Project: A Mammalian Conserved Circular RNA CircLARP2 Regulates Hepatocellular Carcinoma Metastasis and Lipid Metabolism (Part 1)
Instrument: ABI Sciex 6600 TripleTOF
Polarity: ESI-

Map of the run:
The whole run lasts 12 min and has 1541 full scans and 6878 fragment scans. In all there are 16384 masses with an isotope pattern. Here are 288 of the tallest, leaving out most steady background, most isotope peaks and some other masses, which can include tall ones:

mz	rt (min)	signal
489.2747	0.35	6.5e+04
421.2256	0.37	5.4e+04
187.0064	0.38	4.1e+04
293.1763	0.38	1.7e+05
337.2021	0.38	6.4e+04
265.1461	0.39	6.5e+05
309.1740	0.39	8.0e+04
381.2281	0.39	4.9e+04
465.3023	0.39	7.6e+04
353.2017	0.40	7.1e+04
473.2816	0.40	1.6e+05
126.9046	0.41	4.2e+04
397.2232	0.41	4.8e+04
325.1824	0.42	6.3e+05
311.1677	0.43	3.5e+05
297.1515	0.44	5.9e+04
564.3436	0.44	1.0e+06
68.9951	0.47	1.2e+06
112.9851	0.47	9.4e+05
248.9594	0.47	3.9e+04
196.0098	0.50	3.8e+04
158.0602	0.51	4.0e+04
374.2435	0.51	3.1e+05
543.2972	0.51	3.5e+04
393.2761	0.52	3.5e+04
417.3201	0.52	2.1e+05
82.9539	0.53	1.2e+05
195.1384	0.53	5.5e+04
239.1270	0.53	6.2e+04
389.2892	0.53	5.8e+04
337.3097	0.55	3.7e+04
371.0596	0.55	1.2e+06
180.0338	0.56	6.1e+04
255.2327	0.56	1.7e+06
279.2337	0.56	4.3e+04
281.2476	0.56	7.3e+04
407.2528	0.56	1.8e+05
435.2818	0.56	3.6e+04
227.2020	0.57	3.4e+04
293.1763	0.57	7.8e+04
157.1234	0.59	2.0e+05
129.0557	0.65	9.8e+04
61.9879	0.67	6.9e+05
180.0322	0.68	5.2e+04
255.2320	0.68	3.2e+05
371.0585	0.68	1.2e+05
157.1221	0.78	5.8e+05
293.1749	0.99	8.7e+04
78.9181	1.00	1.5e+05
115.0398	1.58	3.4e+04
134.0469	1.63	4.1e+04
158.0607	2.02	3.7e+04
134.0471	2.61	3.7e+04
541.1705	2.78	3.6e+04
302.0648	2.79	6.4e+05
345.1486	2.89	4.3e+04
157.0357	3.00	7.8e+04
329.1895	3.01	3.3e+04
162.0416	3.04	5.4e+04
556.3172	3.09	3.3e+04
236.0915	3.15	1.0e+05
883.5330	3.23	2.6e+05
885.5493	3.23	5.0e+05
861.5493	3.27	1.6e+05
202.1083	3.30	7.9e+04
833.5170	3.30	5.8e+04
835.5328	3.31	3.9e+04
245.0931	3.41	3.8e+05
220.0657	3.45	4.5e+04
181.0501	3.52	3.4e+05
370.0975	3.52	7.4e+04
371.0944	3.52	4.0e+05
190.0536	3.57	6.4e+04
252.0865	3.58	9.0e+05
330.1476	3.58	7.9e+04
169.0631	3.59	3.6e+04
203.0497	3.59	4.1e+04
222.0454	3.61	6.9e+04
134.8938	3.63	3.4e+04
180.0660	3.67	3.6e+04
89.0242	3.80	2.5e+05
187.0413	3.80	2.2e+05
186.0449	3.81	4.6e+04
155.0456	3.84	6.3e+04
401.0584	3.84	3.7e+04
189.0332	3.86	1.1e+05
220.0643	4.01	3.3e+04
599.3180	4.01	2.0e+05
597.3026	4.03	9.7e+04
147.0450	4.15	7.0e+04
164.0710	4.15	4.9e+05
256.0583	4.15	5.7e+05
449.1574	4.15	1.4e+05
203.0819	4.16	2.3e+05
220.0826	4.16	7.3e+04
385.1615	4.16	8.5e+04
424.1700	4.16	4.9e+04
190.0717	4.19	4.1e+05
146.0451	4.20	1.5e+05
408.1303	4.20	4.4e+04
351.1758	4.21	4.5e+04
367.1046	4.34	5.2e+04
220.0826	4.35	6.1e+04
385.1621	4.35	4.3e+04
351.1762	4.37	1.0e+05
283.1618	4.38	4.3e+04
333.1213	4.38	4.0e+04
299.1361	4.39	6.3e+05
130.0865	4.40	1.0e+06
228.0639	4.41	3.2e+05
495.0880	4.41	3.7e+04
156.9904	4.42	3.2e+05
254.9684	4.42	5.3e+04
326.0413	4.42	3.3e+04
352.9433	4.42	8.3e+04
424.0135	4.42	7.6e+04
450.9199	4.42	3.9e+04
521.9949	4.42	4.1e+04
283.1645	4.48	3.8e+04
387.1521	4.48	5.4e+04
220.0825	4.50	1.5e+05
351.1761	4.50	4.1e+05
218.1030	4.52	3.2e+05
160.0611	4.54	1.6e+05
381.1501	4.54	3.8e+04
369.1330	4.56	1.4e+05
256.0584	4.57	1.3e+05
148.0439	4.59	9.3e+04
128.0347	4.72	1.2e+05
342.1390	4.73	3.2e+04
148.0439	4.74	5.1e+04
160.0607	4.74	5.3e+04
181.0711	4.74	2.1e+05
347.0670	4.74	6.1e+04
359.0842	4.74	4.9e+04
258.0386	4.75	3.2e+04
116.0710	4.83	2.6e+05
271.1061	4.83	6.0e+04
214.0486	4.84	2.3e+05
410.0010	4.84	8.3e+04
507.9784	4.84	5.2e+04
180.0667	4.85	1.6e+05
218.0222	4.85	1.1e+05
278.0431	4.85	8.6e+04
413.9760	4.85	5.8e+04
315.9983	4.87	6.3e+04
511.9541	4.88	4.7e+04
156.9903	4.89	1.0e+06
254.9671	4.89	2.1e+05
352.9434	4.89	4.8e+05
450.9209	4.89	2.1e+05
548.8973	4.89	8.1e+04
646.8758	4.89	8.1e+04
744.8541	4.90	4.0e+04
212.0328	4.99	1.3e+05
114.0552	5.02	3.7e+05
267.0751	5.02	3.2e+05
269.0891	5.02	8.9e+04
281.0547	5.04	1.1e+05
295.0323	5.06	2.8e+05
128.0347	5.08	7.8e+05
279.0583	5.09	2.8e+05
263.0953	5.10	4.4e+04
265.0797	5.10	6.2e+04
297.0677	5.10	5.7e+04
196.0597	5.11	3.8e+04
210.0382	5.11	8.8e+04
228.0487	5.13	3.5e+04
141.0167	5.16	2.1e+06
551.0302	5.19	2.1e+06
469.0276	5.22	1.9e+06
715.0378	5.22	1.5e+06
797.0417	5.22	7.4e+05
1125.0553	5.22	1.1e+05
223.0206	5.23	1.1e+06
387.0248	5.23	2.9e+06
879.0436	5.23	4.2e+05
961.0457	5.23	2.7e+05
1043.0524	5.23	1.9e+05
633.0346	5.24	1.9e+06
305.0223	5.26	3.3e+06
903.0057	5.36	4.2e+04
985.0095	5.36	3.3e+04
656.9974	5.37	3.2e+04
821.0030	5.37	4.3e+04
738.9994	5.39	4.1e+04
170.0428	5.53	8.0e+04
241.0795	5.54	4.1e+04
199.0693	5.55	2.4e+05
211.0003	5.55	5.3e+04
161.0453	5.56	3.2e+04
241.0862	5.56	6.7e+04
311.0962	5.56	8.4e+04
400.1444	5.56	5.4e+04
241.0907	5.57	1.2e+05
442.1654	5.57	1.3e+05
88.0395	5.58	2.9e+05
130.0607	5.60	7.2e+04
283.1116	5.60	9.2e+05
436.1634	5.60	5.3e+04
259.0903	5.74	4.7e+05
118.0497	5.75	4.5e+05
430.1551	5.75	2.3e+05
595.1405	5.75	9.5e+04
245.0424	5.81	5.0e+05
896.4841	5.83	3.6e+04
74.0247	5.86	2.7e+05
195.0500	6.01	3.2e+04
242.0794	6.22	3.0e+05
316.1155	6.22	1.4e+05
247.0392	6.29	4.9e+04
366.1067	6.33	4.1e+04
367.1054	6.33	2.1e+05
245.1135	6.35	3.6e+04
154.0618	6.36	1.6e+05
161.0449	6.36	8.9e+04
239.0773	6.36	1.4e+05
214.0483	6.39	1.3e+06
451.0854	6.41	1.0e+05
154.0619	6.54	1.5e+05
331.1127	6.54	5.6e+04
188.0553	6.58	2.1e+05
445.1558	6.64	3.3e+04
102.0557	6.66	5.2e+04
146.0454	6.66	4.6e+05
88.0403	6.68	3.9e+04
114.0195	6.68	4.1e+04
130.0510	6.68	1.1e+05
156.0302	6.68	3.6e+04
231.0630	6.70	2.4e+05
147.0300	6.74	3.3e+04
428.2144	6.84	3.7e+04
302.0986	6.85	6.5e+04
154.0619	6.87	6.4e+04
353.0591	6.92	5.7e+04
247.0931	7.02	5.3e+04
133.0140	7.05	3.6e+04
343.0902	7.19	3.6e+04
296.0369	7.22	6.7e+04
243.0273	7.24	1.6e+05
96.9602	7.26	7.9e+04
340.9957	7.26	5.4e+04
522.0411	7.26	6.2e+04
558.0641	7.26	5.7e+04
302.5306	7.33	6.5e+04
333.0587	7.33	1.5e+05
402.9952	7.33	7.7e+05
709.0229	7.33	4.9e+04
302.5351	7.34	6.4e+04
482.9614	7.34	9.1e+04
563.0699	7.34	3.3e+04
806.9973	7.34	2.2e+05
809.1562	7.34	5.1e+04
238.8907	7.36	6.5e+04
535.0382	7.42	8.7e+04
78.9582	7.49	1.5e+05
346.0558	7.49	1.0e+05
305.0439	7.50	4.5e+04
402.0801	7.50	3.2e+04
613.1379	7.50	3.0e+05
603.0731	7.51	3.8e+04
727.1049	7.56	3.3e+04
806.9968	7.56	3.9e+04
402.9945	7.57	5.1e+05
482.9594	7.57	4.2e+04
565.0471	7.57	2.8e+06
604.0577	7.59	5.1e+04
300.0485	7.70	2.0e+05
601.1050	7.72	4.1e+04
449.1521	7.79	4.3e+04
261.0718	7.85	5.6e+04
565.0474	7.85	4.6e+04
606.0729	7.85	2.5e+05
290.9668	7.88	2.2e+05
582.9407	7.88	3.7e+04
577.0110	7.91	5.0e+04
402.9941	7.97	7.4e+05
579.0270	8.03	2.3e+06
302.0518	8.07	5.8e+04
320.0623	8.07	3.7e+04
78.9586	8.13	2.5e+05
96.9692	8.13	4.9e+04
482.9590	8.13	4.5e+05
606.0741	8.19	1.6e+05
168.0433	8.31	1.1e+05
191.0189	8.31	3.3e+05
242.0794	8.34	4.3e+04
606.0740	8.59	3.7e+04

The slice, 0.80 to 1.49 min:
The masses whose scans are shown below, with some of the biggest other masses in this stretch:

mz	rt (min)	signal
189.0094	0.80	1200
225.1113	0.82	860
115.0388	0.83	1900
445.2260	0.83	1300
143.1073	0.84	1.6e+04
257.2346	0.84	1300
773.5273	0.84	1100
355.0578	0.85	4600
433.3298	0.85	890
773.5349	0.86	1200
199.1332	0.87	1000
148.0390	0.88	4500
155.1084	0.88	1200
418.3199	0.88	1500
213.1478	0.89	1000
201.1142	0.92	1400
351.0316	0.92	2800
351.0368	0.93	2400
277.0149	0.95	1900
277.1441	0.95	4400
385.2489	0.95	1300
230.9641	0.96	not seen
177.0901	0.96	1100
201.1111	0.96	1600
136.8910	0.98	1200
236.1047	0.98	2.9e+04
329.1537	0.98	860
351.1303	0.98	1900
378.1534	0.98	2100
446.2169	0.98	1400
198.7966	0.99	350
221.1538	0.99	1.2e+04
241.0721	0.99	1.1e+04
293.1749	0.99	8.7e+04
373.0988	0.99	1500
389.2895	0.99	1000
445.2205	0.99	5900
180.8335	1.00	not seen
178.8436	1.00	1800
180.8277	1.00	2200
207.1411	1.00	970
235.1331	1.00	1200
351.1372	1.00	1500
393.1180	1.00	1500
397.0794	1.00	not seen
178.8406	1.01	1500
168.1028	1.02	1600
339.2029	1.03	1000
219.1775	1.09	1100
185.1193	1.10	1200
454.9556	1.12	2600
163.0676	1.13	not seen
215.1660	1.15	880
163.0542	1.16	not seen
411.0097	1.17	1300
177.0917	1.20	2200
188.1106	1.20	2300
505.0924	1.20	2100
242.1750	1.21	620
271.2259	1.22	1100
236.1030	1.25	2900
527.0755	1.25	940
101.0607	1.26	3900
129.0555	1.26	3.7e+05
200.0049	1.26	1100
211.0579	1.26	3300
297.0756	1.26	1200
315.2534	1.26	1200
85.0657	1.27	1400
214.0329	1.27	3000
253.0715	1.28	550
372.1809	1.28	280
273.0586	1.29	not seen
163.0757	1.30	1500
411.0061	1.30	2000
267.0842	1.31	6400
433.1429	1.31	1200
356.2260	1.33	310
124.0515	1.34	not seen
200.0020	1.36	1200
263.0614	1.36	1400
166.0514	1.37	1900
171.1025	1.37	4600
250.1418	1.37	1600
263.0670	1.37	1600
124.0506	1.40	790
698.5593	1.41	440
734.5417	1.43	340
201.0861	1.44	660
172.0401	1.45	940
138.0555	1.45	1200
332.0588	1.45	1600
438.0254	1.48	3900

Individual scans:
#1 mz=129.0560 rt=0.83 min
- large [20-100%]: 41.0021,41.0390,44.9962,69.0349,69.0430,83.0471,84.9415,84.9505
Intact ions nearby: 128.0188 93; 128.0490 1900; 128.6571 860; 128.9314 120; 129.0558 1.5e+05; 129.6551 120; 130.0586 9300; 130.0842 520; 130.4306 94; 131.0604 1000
Ion formula probably C6H9O3-. Some main peaks are unassigned, so the spectrum may be mixed.

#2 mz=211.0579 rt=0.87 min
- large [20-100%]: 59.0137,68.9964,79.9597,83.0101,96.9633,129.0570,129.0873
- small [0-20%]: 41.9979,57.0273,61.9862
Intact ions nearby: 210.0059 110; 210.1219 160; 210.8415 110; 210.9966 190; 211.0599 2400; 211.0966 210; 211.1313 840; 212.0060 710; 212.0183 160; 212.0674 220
Low-mass fragments fit 59.0137 C2H3O2-. Formula: undetermined. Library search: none.

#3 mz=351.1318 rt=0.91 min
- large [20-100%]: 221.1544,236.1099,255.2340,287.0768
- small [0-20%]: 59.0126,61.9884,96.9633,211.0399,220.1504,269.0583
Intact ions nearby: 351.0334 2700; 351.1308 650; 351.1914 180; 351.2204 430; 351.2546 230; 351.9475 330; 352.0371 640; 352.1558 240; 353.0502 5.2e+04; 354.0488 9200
Ion formula probably C17H25ClNaO4-. This ion alone may not settle the call. The spectrum may be mixed.

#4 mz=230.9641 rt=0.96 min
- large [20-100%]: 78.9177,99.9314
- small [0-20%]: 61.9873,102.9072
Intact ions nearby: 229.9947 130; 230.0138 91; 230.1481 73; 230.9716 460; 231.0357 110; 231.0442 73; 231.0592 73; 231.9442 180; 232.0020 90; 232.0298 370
Likely inorganic or metal-containing ion.

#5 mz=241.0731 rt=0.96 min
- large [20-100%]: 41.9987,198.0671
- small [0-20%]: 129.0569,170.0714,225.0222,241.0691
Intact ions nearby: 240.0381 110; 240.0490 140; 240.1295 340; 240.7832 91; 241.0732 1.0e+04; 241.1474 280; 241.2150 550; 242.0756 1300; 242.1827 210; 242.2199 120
Ion formula C12H9N4O2-; adduct and structure open. Likely class: Pteridines and derivatives.
Peaks:
  41.9987 = CNO- loss of C11H9N3O
  170.0714 = C10H8N3- loss of C2HNO2
  198.0671 = C11H8N3O- loss of HNCO

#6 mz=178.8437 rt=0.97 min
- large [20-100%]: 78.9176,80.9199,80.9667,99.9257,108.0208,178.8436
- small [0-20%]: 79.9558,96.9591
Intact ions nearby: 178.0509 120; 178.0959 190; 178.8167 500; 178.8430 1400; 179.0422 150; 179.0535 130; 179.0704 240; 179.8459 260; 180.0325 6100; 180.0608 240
Likely inorganic or metal-containing ion. This scan alone may not settle the call. The spectrum may be mixed.

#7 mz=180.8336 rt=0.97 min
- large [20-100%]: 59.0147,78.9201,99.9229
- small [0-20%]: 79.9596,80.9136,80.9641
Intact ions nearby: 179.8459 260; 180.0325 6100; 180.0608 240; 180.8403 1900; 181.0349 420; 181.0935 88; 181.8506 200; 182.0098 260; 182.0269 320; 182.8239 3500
Likely inorganic or metal-containing ion.

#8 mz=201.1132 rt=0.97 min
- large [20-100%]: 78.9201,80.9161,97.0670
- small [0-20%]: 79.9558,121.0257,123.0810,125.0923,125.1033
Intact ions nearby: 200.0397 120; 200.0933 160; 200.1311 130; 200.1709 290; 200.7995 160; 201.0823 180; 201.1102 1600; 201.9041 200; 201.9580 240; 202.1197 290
Ion formula probably C10H17O4-. Some main peaks are unassigned, so the spectrum may be mixed.

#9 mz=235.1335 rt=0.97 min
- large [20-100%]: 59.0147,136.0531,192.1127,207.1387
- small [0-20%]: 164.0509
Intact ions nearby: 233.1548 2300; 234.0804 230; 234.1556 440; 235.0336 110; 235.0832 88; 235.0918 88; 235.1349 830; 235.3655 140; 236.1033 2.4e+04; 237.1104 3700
Ion formula C14H19O3-; adduct and structure open.
Peaks:
  59.0147 = C2H3O2- loss of C12H16O
  207.1387 = C13H19O2- loss of CO
Possible structures for C14H20O3 [M-H]- (probability):
  4,6-ditert-butyl-7-oxabicyclo[4.1.0]hept-4-ene-2,3-dione, CC(C)(C)C1=CC2(C(C)(C)C)OC2C(=O)C1=O 14%
  none of these 86%

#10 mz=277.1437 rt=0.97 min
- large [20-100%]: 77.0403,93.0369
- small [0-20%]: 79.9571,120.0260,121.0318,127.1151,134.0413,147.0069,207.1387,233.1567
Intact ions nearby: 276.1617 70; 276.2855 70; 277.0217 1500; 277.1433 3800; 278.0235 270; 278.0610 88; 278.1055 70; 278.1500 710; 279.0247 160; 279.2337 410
Ion formula C16H21O4-; adduct and structure open. This scan alone may not settle the call. Some main peaks are unassigned, so the spectrum may be mixed.

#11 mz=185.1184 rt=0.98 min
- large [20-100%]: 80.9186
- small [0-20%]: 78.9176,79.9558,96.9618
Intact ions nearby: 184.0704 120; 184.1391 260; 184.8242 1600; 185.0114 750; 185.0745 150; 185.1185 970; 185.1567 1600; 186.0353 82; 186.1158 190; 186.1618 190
Ion formula probably C10H17O3-. This scan alone may not settle the call. Some main peaks are unassigned, so the spectrum may be mixed. The spectrum may be mixed.

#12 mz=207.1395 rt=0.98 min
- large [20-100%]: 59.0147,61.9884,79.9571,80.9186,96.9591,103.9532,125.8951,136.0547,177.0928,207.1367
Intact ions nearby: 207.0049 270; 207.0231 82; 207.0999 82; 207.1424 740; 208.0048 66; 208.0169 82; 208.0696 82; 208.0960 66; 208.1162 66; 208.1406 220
Ion formula C13H19O2-; adduct and structure open. May be an in-source fragment. Some main peaks are unassigned, so the spectrum may be mixed.

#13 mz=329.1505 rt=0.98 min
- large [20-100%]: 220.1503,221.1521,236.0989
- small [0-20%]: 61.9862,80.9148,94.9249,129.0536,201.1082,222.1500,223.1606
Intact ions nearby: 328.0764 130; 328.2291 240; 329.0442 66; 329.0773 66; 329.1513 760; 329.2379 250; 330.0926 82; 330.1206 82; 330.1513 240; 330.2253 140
Ion formula probably C17H26ClO4-. This ion alone may not settle the call. Some main peaks are unassigned, so the spectrum may be mixed.

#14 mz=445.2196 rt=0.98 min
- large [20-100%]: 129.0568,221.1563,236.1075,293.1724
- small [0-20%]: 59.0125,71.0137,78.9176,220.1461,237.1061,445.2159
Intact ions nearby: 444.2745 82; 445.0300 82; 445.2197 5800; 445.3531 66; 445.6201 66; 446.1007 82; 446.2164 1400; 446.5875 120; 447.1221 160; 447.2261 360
Low-mass fragments fit 71.0137 C3H3O2-, 59.0125 C2H3O2-. Candidate ion formulas, none certain: C20H33N2O9-, score 0.09. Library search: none.

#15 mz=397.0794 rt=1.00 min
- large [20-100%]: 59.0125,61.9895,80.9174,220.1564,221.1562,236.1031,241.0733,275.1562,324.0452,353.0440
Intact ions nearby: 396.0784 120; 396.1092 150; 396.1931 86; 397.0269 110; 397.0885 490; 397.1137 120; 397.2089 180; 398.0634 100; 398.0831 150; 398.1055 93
Low-mass fragments fit 59.0125 C2H3O2-. Formula: undetermined. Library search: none.

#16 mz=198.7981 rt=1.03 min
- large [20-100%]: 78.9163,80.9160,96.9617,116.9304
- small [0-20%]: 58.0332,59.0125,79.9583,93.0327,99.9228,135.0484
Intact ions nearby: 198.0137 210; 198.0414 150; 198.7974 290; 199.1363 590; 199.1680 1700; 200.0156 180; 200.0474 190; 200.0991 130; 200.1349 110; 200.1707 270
Likely inorganic or metal-containing ion. The spectrum may be mixed.

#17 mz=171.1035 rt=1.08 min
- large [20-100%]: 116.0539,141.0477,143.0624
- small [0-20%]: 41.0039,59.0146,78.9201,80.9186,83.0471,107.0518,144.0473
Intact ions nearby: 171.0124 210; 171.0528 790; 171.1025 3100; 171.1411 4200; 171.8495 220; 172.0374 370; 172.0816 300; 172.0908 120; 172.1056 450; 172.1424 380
Ion formula C9H15O3-; adduct and structure open. This scan alone may not settle the call. Some main peaks are unassigned, so the spectrum may be mixed. The spectrum may be mixed.

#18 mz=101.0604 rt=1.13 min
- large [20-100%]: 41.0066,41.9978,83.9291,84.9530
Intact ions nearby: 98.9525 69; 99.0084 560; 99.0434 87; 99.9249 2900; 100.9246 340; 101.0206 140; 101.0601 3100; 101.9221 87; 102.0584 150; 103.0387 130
C5H9O2-; most likely C5H10O2 as [M-H]-. No structure assigned. Some main peaks are unassigned, so the spectrum may be mixed.

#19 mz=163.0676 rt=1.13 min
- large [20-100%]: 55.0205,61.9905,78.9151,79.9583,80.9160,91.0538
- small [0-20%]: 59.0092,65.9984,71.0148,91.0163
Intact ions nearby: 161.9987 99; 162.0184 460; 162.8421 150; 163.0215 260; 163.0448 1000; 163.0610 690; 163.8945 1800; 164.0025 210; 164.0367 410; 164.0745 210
Low-mass fragments fit 55.0205 C3H3O-. Formula: undetermined. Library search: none.

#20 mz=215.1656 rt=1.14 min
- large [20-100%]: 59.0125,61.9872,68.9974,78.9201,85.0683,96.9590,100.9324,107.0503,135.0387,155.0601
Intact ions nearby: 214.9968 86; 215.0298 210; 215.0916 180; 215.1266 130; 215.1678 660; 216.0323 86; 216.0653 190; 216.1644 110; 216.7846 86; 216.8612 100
Ion formula probably C12H23O3-. Some main peaks are unassigned, so the spectrum may be mixed. The spectrum may be mixed.

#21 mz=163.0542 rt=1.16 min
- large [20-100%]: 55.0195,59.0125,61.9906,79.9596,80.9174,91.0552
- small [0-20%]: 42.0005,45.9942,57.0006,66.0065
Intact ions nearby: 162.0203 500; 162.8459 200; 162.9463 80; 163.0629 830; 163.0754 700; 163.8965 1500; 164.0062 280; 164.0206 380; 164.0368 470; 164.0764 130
Low-mass fragments fit 59.0125 C2H3O2-, 55.0195 C3H3O-. Formula: undetermined. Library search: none.

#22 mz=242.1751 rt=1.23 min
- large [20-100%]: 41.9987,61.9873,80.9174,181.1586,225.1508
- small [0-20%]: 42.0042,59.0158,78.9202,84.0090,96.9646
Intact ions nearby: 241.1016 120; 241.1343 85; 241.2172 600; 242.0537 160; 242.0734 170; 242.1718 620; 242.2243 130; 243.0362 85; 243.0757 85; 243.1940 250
Candidate ion formulas, none certain: C13H24NO3-, score 0.84. Assuming C13H24NO3-: fragment formulas: 225.1508 C13H21O3-, 181.1586 C12H21O-, 84.0090 C3H2NO2-, 41.9987 CNO-. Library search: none.

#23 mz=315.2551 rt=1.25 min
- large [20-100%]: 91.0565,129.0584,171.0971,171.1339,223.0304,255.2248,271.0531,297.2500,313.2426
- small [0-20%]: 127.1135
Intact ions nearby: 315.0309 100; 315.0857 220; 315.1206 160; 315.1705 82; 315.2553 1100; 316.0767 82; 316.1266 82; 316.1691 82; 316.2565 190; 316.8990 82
Formula: undetermined. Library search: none.

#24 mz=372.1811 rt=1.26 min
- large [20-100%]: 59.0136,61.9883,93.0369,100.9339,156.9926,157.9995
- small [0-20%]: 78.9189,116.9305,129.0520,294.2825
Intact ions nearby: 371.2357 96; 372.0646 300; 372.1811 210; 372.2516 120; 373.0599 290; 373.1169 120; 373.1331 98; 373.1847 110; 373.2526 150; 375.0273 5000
Low-mass fragments fit 59.0136 C2H3O2-. Formula: undetermined. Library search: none. The spectrum may be mixed.

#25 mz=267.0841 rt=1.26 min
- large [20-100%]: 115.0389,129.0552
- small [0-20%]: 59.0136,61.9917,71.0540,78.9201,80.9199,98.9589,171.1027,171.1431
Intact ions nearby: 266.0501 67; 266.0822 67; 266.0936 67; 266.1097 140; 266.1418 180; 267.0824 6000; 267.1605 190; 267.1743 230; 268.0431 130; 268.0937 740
Candidate ion formulas, none certain: C9H19N2O3S2-, score 0.12. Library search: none.

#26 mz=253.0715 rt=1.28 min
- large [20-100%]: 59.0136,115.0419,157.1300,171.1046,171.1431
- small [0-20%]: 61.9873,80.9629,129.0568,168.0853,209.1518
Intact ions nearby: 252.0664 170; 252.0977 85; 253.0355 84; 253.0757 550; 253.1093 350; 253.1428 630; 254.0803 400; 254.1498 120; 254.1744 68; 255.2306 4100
Low-mass fragments fit 59.0136 C2H3O2-. Formula: undetermined. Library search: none.

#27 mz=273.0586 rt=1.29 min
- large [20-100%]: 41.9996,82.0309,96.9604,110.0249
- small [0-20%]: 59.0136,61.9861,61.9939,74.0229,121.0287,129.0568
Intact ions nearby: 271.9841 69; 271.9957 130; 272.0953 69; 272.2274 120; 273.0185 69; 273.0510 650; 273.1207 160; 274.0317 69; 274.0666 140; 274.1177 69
Low-mass fragments fit 110.0249 C5H4NO2-, 82.0309 C4H4NO-, 59.0136 C2H3O2-. Candidate ion formulas, none certain: C7H17N2O5S2-, score 0.11. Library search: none.

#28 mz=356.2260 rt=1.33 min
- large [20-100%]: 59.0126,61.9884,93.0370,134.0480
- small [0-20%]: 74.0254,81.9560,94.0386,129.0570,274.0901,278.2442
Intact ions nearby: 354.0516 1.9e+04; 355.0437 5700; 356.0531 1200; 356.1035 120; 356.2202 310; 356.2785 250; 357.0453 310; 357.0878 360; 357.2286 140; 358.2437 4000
Low-mass fragments fit 74.0254 C2H4NO2-, 59.0126 C2H3O2-. Formula: undetermined. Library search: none.

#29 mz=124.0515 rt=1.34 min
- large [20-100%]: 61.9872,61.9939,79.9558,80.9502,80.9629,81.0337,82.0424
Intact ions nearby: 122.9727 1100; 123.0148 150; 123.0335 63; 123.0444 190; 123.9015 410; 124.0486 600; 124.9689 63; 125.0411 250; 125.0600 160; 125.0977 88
Ion formula probably C5H6N3O-. This scan alone may not settle the call. Some main peaks are unassigned, so the spectrum may be mixed.

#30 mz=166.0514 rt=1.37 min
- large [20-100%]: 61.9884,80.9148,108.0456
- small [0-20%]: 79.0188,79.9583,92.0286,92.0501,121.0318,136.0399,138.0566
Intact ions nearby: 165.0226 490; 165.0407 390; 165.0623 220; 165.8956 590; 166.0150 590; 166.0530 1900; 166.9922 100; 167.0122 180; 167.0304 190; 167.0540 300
Ion formula C8H8NO3-; adduct and structure open. Likely class: Pyridines and derivatives.
Peaks:
  79.0188 = C5H3O- loss of C3H5NO2
  92.0501 = C6H6N- loss of C2H2O3
  108.0456 = C6H6NO- loss of C2H2O2
  136.0399 = C7H6NO2- loss of CH2O
  138.0566 = C7H8NO2- loss of CO

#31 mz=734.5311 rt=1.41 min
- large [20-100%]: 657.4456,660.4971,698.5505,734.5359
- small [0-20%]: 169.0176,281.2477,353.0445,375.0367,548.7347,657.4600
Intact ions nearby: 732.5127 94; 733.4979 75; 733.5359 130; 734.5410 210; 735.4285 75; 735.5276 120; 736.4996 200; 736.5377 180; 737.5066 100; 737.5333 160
Ion formula probably C40H77ClNO8-. This ion alone may not settle the call.
Peaks:
  281.2477 = C18H33O2-
  657.4456 = C37H66ClO7-
  660.4971 = C37H71ClNO6- loss of C3H6O2
  698.5505 = C40H76NO8- loss of HCl
  734.5359 = C40H77ClNO8- (precursor)

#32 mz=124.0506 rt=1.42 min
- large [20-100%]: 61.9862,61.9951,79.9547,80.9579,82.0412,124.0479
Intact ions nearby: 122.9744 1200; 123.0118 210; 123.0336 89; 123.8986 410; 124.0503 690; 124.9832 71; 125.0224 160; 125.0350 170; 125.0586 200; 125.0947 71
Ion formula probably C5H6N3O-. This scan alone may not settle the call. Some main peaks are unassigned, so the spectrum may be mixed.

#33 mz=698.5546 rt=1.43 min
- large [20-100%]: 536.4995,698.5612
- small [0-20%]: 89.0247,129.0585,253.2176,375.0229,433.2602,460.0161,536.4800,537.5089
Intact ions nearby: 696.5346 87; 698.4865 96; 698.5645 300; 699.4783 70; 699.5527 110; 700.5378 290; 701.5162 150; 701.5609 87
C40H76NO8-; most likely C40H77NO8 as [M-H]-. No structure assigned.
Peaks:
  89.0247 = C3H5O3-
  253.2176 = C16H29O2-
  536.4800 = C37H62NO-
  536.4995 = C34H66NO3- loss of C6H10O5
  537.5089 = C38H65O-
  698.5612 = C40H76NO8- (precursor)

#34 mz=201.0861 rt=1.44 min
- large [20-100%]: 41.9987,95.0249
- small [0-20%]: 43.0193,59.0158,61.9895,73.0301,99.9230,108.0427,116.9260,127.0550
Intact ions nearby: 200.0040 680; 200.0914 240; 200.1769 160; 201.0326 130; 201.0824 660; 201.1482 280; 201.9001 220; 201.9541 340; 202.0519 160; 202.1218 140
Low-mass fragments fit 73.0301 C3H5O2-, 43.0193 C2H3O-. Formula: undetermined. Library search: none.

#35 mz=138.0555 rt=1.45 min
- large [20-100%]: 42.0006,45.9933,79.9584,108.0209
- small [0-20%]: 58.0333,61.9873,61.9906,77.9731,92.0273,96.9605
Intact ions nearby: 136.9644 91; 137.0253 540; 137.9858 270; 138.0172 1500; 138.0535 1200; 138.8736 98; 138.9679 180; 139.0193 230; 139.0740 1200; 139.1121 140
Ion formula C7H8NO2-; adduct and structure open.

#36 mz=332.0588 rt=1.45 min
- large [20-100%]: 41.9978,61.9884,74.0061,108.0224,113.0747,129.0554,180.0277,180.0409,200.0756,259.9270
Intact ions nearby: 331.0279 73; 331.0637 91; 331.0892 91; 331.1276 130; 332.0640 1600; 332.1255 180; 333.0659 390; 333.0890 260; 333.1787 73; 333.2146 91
Ion formula C11H15ClN5O3S-; adduct and structure open. This ion alone may not settle the call.
Peaks:
  41.9978 = CNO-
  74.0061 = C2H4NS-
  129.0554 = C6H9O3-
  180.0409 = C7H6N3O3- loss of C4H9ClN2S
  200.0756 = C9H14NO2S- loss of C2HClN4O

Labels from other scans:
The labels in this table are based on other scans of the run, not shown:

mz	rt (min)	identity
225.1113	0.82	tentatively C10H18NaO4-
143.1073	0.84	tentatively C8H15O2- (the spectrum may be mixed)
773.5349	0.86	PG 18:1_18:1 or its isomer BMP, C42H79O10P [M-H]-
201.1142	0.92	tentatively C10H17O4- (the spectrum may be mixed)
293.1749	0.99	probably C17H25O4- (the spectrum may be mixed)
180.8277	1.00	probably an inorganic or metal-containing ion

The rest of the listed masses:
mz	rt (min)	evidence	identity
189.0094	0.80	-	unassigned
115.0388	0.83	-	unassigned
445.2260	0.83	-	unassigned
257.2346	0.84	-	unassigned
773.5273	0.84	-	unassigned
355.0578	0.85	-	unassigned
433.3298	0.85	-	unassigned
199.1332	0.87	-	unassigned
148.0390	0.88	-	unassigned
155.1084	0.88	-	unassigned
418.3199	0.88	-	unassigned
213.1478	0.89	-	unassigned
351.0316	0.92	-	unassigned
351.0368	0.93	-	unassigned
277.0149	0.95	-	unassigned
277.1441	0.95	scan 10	probably C16H21O4- (the spectrum may be mixed)
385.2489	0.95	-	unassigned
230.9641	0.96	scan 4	probably an inorganic or metal-containing ion (not in the survey scan, so doubtful)
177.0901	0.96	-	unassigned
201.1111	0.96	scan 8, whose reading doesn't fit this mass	unassigned
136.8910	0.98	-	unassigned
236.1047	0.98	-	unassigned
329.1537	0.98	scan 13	tentatively C17H26ClO4- (the spectrum may be mixed)
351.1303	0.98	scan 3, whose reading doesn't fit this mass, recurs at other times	unassigned (perhaps background, or a peak's tail)
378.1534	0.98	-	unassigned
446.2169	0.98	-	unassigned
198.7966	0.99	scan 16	probably an inorganic or metal-containing ion
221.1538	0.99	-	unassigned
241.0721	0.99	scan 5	C12H9N4O2-
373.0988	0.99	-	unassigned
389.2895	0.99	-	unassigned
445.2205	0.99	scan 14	unassigned
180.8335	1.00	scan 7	probably an inorganic or metal-containing ion (not in the survey scan, so doubtful)
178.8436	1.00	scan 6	probably an inorganic or metal-containing ion
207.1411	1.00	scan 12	probably C13H19O2- (the spectrum may be mixed)
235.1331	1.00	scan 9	C14H19O3-
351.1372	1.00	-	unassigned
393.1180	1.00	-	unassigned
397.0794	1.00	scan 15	unassigned
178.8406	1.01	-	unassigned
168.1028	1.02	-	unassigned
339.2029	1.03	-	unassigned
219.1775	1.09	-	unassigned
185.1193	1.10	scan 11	tentatively C10H17O3- (the spectrum may be mixed)
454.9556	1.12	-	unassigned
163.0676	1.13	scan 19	unassigned
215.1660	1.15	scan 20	tentatively C12H23O3- (the spectrum may be mixed)
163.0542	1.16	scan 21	unassigned
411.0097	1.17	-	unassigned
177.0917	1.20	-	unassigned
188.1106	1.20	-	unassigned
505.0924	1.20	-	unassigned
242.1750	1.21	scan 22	unassigned
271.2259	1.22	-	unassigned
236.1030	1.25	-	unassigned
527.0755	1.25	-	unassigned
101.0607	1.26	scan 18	probably C5H10O2 [M-H]- (the spectrum may be mixed)
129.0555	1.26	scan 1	tentatively C6H9O3- (the spectrum may be mixed)
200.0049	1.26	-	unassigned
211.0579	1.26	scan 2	unassigned
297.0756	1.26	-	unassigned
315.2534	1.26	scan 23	unassigned
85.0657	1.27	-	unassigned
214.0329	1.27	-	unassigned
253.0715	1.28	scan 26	unassigned
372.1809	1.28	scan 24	unassigned
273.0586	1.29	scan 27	unassigned
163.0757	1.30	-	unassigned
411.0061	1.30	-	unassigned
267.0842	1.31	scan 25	unassigned
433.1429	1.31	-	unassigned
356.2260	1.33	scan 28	unassigned
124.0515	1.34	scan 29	tentatively C5H6N3O- (the spectrum may be mixed) (not in the survey scan, so doubtful)
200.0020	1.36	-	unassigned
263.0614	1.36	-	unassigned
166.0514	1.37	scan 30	C8H8NO3-
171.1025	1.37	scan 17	probably C9H15O3- (the spectrum may be mixed)
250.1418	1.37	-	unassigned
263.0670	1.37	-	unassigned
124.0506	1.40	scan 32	tentatively C5H6N3O- (the spectrum may be mixed)
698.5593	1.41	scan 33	probably C40H77NO8 [M-H]-
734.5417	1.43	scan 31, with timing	probably [M+Cl]- of the molecule that gives 698.5593 (C40H77NO8)
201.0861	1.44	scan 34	unassigned
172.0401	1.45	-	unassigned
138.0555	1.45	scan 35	C7H8NO2-
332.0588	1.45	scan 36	probably C11H15ClN5O3S-
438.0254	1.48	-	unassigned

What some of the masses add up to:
- At 1.41 min, 2 masses probably come from one molecule, C40H77NO8: 698.5593 [M-H]- and 734.5417 [M+Cl]-.